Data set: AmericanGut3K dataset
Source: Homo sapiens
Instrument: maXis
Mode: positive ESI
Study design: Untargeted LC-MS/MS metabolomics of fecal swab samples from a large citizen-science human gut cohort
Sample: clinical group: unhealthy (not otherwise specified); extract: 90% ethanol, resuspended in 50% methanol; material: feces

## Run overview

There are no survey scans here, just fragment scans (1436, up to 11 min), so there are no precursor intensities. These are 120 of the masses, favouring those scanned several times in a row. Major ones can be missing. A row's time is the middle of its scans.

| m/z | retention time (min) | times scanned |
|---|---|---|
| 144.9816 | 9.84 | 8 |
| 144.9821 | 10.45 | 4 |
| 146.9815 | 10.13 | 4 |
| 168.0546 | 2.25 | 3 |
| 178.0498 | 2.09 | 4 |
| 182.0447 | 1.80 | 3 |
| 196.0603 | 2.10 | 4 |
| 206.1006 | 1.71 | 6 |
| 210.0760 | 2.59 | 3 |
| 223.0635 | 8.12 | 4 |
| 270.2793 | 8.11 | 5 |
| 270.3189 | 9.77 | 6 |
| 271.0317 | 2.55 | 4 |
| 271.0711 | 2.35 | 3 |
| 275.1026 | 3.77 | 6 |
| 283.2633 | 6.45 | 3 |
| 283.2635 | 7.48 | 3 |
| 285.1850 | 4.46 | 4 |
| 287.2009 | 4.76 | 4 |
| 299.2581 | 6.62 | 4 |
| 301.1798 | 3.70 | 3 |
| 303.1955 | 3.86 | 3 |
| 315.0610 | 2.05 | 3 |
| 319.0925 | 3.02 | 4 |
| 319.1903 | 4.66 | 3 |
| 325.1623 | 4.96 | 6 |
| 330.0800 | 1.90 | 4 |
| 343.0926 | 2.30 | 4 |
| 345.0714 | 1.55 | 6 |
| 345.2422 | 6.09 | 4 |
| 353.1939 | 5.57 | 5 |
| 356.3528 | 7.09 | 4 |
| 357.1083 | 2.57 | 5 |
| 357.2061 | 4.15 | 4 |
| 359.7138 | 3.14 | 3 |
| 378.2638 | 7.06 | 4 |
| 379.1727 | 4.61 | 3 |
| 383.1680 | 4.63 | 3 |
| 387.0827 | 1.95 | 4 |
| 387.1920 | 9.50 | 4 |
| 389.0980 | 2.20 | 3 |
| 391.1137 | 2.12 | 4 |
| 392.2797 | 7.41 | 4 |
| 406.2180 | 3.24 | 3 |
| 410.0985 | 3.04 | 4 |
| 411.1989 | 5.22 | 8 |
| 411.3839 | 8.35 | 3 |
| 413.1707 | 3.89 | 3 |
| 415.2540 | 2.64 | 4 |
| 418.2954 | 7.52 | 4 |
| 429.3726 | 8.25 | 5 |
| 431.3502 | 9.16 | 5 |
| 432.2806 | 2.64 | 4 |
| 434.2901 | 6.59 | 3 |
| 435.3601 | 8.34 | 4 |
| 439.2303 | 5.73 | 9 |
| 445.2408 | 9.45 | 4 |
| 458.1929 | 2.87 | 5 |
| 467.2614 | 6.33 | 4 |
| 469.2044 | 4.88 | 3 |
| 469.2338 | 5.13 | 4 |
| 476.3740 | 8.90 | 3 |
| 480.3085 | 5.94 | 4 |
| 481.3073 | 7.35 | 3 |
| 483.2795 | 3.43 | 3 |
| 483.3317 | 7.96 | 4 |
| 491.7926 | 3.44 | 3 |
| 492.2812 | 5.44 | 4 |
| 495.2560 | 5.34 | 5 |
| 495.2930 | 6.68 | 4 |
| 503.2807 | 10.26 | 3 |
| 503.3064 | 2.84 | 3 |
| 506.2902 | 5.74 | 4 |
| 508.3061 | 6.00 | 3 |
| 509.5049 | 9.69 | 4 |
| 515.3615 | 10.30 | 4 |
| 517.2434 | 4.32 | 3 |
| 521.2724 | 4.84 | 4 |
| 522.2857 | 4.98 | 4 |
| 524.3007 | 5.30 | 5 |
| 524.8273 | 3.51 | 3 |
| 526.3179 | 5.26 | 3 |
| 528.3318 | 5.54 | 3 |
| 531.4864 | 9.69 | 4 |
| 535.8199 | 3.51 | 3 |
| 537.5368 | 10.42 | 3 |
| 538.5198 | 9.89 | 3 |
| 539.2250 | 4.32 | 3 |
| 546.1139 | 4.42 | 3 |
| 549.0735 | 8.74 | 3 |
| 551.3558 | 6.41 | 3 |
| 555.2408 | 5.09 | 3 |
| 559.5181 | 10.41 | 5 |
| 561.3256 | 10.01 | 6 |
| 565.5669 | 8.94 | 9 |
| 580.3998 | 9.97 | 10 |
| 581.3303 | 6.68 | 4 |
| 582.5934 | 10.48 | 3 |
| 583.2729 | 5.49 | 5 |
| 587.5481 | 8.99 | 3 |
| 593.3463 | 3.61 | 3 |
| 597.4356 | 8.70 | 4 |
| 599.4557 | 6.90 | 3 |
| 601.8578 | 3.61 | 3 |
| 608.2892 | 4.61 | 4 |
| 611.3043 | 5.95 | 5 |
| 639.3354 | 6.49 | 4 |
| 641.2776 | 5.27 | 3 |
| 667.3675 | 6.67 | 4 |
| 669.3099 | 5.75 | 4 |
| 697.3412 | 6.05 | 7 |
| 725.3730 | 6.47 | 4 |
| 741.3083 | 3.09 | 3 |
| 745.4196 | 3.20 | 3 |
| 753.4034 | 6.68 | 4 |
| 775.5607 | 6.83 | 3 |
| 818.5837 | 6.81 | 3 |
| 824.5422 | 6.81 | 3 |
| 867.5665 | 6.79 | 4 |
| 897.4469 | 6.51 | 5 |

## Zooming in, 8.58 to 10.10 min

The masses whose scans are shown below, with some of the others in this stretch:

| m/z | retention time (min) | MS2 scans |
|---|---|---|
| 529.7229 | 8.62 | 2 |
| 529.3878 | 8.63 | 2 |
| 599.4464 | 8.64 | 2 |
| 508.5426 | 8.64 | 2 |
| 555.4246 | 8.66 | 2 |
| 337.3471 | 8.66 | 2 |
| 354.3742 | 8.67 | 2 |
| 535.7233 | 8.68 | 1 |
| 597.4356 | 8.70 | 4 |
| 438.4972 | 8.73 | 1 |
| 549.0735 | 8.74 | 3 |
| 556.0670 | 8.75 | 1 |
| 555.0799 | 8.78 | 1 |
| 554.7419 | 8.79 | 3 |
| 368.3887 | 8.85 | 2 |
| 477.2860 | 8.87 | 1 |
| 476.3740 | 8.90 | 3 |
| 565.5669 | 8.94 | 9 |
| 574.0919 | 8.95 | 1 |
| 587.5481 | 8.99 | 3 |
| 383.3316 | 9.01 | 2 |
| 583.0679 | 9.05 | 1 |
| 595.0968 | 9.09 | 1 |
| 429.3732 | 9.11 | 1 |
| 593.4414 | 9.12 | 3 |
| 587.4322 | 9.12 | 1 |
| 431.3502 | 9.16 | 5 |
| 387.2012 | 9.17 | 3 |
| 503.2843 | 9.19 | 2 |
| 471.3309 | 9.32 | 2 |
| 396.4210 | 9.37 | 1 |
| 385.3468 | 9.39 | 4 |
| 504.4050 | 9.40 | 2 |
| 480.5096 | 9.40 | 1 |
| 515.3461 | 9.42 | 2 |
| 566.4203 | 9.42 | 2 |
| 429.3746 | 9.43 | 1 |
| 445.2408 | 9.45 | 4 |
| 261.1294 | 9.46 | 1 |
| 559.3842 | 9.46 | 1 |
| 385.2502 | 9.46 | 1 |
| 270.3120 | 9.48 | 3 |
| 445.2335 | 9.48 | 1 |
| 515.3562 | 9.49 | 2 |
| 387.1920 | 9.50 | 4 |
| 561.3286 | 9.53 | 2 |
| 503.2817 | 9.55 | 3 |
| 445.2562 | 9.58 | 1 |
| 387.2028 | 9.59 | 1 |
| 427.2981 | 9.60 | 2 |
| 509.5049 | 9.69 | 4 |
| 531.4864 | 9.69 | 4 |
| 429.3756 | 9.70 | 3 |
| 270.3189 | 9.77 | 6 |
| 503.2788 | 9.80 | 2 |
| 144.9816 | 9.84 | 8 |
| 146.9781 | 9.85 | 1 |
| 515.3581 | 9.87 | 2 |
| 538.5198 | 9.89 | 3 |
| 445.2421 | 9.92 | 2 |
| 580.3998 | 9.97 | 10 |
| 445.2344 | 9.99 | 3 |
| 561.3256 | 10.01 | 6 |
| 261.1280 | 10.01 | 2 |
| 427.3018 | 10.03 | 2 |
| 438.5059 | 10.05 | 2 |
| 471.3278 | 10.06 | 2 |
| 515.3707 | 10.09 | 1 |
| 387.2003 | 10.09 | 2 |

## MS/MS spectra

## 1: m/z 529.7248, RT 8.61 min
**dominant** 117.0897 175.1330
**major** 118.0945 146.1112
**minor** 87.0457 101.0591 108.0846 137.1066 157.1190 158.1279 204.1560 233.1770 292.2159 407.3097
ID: Fragments with one fitting formula: 158.1279 C7H16N3O+, 137.1066 C8H13N2+.

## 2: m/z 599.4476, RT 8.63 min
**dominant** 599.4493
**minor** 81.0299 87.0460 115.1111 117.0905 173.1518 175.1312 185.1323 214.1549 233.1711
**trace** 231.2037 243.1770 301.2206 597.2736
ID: Best ion formula, uncertain: C32H64NaO8+. This scan alone may not settle the call.

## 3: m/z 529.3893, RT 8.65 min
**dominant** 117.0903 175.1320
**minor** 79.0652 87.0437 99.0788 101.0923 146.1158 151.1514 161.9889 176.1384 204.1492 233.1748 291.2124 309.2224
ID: Best ion formula, uncertain: C33H53O5+. This scan alone may not settle the call.
Assigned peaks:
  309.2224 C22H29O+
  233.1748 C12H25O4+
  204.1492 C14H20O+•
  175.1320 C9H19O3+
  117.0903 C6H13O2+
  87.0437 C4H7O2+

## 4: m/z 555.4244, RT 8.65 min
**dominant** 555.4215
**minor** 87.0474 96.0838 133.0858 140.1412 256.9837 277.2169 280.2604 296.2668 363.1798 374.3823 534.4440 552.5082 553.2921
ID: The ion is C30H60NaO7+. This scan alone may not settle the call.

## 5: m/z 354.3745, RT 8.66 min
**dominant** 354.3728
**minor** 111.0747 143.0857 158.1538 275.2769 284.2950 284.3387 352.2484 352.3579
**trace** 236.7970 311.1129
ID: The ion is C23H48NO+. This scan alone may not settle the call.

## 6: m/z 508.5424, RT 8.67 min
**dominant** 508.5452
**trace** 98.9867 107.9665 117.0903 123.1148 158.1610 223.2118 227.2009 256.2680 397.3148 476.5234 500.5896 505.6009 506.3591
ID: Best ion formula, uncertain: C34H70NO+. This scan alone may not settle the call.

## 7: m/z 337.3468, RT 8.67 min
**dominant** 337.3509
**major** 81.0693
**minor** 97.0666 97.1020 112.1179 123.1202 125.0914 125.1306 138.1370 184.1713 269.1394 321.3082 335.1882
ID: Fragments with one fitting formula: 97.1020 C7H13+, 81.0693 C6H9+.

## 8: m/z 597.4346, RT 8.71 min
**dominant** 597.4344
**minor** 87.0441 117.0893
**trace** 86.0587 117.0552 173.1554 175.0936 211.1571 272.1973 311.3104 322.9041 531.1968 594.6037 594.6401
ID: Best ion formula, uncertain: C32H62NaO8+. This ion alone may not settle the call.

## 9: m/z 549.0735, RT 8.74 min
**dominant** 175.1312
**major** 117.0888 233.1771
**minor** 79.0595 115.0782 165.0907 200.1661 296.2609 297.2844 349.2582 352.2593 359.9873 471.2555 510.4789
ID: Unknown.

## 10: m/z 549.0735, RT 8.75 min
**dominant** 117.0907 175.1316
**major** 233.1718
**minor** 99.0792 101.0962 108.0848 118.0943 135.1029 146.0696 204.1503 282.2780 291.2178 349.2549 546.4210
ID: Fragments with one fitting formula: 101.0962 C6H13O+.

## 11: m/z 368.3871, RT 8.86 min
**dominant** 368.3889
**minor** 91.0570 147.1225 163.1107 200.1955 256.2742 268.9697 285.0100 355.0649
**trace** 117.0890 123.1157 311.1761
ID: The ion is C24H50NO+. This scan alone may not settle the call.

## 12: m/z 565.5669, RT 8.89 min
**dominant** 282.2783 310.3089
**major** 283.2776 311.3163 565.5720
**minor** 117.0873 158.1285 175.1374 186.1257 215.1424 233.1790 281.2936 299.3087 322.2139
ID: Ranked ion formulas (unconfirmed): C36H73N2O2+ 0.25.

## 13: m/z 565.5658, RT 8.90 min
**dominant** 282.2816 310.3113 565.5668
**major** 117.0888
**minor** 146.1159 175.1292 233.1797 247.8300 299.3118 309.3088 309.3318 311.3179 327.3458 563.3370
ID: Best ion formula, uncertain: C36H73N2O2+.

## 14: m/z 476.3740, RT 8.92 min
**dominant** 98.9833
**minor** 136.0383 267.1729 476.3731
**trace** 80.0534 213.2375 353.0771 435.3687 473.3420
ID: Best ion formula, uncertain: C29H50NO4+. Some main peaks are unassigned, so the spectrum may be mixed.

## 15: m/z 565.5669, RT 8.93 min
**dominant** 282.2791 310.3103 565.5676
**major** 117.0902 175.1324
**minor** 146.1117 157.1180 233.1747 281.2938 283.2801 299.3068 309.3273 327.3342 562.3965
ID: [M+H]+ of C36H72N2O2; probably N-[2-(hexadecanoylamino)ethyl]octadecanamide, CCCCCCCCCCCCCCCCCC(=O)NCCNC(=O)CCCCCCCCCCCCCCC or a near isomer. Class: Fatty Acyls.
Assigned peaks:
  565.5676 C36H73N2O2+ precursor
  327.3342 C20H43N2O+
  310.3103 C20H40NO+
  309.3273 C20H41N2+
  299.3068 C18H39N2O+
  282.2791 C18H36NO+
  281.2938 C18H37N2+
  117.0902 C6H13O2+

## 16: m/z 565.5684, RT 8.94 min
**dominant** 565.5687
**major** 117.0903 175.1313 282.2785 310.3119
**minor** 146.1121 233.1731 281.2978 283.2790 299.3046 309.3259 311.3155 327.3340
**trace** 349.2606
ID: [M+H]+ of C36H72N2O2; probably N-[2-(hexadecanoylamino)ethyl]octadecanamide, CCCCCCCCCCCCCCCCCC(=O)NCCNC(=O)CCCCCCCCCCCCCCC or a near isomer.

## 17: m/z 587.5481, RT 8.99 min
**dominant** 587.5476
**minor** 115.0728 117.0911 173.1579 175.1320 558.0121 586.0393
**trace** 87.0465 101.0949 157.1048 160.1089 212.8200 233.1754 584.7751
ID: Elutes with scan 15, and together they fit one molecule, C36H72N2O2, as [M+H]+ there and [M+Na]+ here. The ion is then C36H72N2NaO2+.

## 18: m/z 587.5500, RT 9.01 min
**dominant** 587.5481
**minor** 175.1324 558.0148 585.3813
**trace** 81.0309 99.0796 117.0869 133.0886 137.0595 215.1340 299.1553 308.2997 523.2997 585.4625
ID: Elutes with scan 15, and the two masses fit one molecule, C36H72N2O2, as [M+H]+ there and [M+Na]+ here. So this ion is probably C36H72N2NaO2+.

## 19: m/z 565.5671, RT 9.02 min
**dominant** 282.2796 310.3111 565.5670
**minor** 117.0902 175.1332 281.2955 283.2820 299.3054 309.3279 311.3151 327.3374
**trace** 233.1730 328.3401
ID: [M+H]+ of C36H72N2O2; probably N-[2-(hexadecanoylamino)ethyl]octadecanamide, CCCCCCCCCCCCCCCCCC(=O)NCCNC(=O)CCCCCCCCCCCCCCC or a near isomer. Class: Fatty Acyls.
Assigned peaks:
  565.5670 C36H73N2O2+ precursor
  327.3374 C20H43N2O+
  310.3111 C20H40NO+
  299.3054 C18H39N2O+
  282.2796 C18H36NO+
  281.2955 C18H37N2+
  117.0902 C6H13O2+

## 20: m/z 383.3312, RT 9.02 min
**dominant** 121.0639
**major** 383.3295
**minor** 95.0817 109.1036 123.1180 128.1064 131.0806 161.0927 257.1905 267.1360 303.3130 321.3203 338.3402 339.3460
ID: Best ion formula, uncertain: C27H43O+.
Assigned peaks:
  383.3295 C27H43O+ precursor
  257.1905 C18H25O+
  121.0639 C8H9O+
Ranked candidates for C27H42O [M+H]+:
  CC(C)CCCC(C)C1CCC2C3CCC4=CC(=O)C=CC4(C)C3CCC12C, p=10%
  CC(C)CCCC(C)C1CCC2C3CC=C4C(=O)C=CCC4(C)C3CCC12C, p=7%
  CC(C)CCCC(C)C1CCC2C3CCC4=CC=CC(=O)C4(C)C3CCC12C, p=7%
  other, p=76%

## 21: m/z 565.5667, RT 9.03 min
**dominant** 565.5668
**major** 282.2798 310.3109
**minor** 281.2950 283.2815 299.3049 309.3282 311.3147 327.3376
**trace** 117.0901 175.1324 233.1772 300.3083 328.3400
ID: [M+H]+ of C36H72N2O2; probably N-[2-(hexadecanoylamino)ethyl]octadecanamide, CCCCCCCCCCCCCCCCCC(=O)NCCNC(=O)CCCCCCCCCCCCCCC or a near isomer. Class: Fatty Acyls.
Assigned peaks:
  565.5668 C36H73N2O2+ precursor
  327.3376 C20H43N2O+
  310.3109 C20H40NO+
  299.3049 C18H39N2O+
  282.2798 C18H36NO+
  281.2950 C18H37N2+
  117.0901 C6H13O2+

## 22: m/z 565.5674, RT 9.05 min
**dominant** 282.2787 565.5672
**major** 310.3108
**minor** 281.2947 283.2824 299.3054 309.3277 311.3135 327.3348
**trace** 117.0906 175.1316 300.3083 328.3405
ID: [M+H]+ of C36H72N2O2; probably N-[2-(hexadecanoylamino)ethyl]octadecanamide, CCCCCCCCCCCCCCCCCC(=O)NCCNC(=O)CCCCCCCCCCCCCCC or a near isomer. Class: Fatty Acyls.
Assigned peaks:
  565.5672 C36H73N2O2+ precursor
  327.3348 C20H43N2O+
  310.3108 C20H40NO+
  309.3277 C20H41N2+
  299.3054 C18H39N2O+
  282.2787 C18H36NO+
  281.2947 C18H37N2+
  117.0906 C6H13O2+

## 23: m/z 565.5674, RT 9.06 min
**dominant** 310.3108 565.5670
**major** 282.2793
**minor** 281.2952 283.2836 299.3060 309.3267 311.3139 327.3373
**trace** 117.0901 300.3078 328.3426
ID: [M+H]+ of C36H72N2O2; probably N-[2-(hexadecanoylamino)ethyl]octadecanamide, CCCCCCCCCCCCCCCCCC(=O)NCCNC(=O)CCCCCCCCCCCCCCC or a near isomer. Class: Fatty Acyls.
Assigned peaks:
  565.5670 C36H73N2O2+ precursor
  327.3373 C20H43N2O+
  310.3108 C20H40NO+
  309.3267 C20H41N2+
  299.3060 C18H39N2O+
  282.2793 C18H36NO+
  281.2952 C18H37N2+
  117.0901 C6H13O2+

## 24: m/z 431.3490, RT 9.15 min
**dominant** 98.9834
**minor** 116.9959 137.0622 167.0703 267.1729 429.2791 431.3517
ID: Best ion formula, uncertain: C28H47O3+. This scan alone may not settle the call. Some main peaks are unassigned, so the spectrum may be mixed.

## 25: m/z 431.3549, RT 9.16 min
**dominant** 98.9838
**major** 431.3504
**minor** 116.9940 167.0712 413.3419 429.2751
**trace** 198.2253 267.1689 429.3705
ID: Best ion formula, uncertain: C28H47O3+. This scan alone may not settle the call. Some main peaks are unassigned, so the spectrum may be mixed.

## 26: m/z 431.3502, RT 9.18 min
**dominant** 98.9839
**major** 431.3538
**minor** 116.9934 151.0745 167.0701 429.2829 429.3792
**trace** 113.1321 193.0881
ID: Best ion formula, uncertain: C28H47O3+. This scan alone may not settle the call. Some main peaks are unassigned, so the spectrum may be mixed.

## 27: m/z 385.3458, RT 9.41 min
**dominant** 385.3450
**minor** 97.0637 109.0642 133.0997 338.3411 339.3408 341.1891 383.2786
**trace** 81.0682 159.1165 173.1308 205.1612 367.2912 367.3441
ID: Best ion formula, uncertain: C27H45O+.

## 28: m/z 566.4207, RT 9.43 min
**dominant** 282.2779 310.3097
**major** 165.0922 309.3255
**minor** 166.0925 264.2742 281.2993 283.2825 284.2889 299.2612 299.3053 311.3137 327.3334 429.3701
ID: Best ion formula, uncertain: C36H56NO4+. This scan alone may not settle the call.
Assigned peaks:
  429.3701 C29H49O2+
  310.3097 C20H40NO+
  282.2779 C18H36NO+

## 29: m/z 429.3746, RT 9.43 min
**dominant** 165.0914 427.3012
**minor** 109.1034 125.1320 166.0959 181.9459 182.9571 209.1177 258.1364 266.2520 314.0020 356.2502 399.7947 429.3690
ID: The ion is C29H49O2+. This scan alone may not settle the call.

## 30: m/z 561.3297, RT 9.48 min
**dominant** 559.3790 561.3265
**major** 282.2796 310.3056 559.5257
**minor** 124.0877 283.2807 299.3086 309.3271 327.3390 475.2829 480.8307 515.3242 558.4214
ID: Losses from the precursor: CH2O2 to 515.3242.

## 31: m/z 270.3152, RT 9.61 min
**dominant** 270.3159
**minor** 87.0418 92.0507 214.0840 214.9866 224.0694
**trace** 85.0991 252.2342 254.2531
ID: Best ion formula, uncertain: C18H40N+.

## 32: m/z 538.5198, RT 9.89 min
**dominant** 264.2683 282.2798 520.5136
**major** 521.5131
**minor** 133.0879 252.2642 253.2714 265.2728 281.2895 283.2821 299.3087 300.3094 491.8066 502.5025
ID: Level 3: Cer 18:1;O2/16:0 | C34H67NO3 | [M+H]+.
Assigned peaks:
  282.2798 C18H36NO+
  264.2683 C18H34N+

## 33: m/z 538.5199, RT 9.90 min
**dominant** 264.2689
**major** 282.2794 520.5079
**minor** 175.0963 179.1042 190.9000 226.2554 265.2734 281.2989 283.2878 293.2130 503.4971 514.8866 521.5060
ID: Level 3: Cer 18:1;O2/16:0 | C34H67NO3 | [M+H]+.
Assigned peaks:
  520.5079 C34H66NO2+ (loss of H2O)
  282.2794 C18H36NO+
  264.2689 C18H34N+

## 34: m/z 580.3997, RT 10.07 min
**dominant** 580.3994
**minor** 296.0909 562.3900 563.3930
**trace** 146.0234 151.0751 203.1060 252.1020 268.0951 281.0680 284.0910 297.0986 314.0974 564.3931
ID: The ion is best explained as C36H54NO5+.
Assigned peaks:
  580.3994 C36H54NO5+ precursor
  562.3900 C36H52NO4+ (loss of H2O)
  296.0909 C17H14NO4+
  284.0910 C16H14NO4+
  268.0951 C16H14NO3+
  252.1020 C16H14NO2+
  203.1060 C13H15O2+
  151.0751 C9H11O2+

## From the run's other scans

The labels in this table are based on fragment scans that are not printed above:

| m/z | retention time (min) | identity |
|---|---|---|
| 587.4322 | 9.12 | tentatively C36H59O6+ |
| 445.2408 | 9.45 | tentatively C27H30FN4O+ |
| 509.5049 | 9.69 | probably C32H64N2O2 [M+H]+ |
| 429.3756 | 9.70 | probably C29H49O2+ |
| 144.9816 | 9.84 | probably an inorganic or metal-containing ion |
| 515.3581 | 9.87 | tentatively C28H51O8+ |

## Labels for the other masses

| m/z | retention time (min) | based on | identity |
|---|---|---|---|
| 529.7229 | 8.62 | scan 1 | not assigned |
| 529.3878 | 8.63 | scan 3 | tentatively C33H53O5+ |
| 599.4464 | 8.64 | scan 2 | tentatively C32H64NaO8+ |
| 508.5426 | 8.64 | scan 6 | tentatively C34H70NO+ |
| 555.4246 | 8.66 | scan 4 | probably C30H60NaO7+ |
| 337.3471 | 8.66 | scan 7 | not assigned |
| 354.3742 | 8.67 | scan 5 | probably C23H48NO+ |
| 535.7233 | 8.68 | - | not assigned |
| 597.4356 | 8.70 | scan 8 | tentatively C32H62NaO8+ |
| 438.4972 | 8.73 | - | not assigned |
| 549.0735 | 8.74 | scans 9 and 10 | not assigned |
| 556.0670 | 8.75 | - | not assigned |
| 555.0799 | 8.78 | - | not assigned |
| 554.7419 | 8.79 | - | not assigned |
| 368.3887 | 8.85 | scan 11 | probably C24H50NO+ |
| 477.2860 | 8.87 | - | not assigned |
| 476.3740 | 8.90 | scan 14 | tentatively C29H50NO4+ (the spectrum may be mixed) |
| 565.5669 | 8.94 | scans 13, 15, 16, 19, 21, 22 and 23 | likely N-[2-(hexadecanoylamino)ethyl]octadecanamide or an isomer, C36H72N2O2 [M+H]+, usually a lab contaminant |
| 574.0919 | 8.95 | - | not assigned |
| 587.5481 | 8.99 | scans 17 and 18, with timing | probably [M+Na]+ of the molecule that gives 565.5669 (likely N-[2-(hexadecanoylamino)ethyl]octadecanamide or an isomer), usually a lab contaminant |
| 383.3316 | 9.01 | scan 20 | tentatively C27H43O+ |
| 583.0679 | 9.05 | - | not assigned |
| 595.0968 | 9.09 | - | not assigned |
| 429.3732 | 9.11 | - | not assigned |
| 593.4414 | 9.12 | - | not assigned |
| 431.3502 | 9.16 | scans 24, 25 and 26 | tentatively C28H47O3+ (the spectrum may be mixed) |
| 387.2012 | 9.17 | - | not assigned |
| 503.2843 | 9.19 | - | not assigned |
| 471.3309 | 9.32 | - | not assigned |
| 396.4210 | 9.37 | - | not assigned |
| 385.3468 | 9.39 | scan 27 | tentatively C27H45O+ |
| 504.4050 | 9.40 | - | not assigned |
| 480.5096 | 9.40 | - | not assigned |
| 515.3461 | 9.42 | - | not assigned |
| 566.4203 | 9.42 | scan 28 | tentatively C36H56NO4+ |
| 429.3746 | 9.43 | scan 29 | probably C29H49O2+ |
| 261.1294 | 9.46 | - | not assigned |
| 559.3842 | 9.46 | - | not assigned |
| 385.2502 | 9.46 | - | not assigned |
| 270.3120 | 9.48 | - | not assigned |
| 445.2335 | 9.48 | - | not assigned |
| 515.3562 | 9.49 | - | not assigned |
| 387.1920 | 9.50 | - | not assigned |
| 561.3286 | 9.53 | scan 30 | not assigned |
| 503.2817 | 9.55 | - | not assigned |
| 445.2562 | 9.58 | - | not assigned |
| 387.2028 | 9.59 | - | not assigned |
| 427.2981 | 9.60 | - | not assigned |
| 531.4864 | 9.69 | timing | probably [M+Na]+ of the molecule that gives 509.5049 (C32H64N2O2) |
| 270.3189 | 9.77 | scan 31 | tentatively C18H40N+ |
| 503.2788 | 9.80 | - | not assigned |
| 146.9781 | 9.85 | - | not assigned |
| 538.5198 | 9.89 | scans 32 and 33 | Cer 18:1;O2/16:0, C34H67NO3 [M+H]+ |
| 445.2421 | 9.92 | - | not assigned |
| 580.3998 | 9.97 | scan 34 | C36H54NO5+ |
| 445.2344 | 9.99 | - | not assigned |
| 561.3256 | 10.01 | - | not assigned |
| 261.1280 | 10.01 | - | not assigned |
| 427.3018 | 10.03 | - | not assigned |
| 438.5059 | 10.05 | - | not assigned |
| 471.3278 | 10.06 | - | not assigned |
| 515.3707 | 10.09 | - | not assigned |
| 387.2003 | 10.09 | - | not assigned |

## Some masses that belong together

- At 8.94 min, 2 masses probably come from one molecule, likely N-[2-(hexadecanoylamino)ethyl]octadecanamide or an isomer (C36H72N2O2), usually a lab contaminant: 565.5669 [M+H]+ and 587.5481 [M+Na]+.
- At 9.69 min, 2 masses probably come from one molecule, C32H64N2O2: 509.5049 [M+H]+ and 531.4864 [M+Na]+.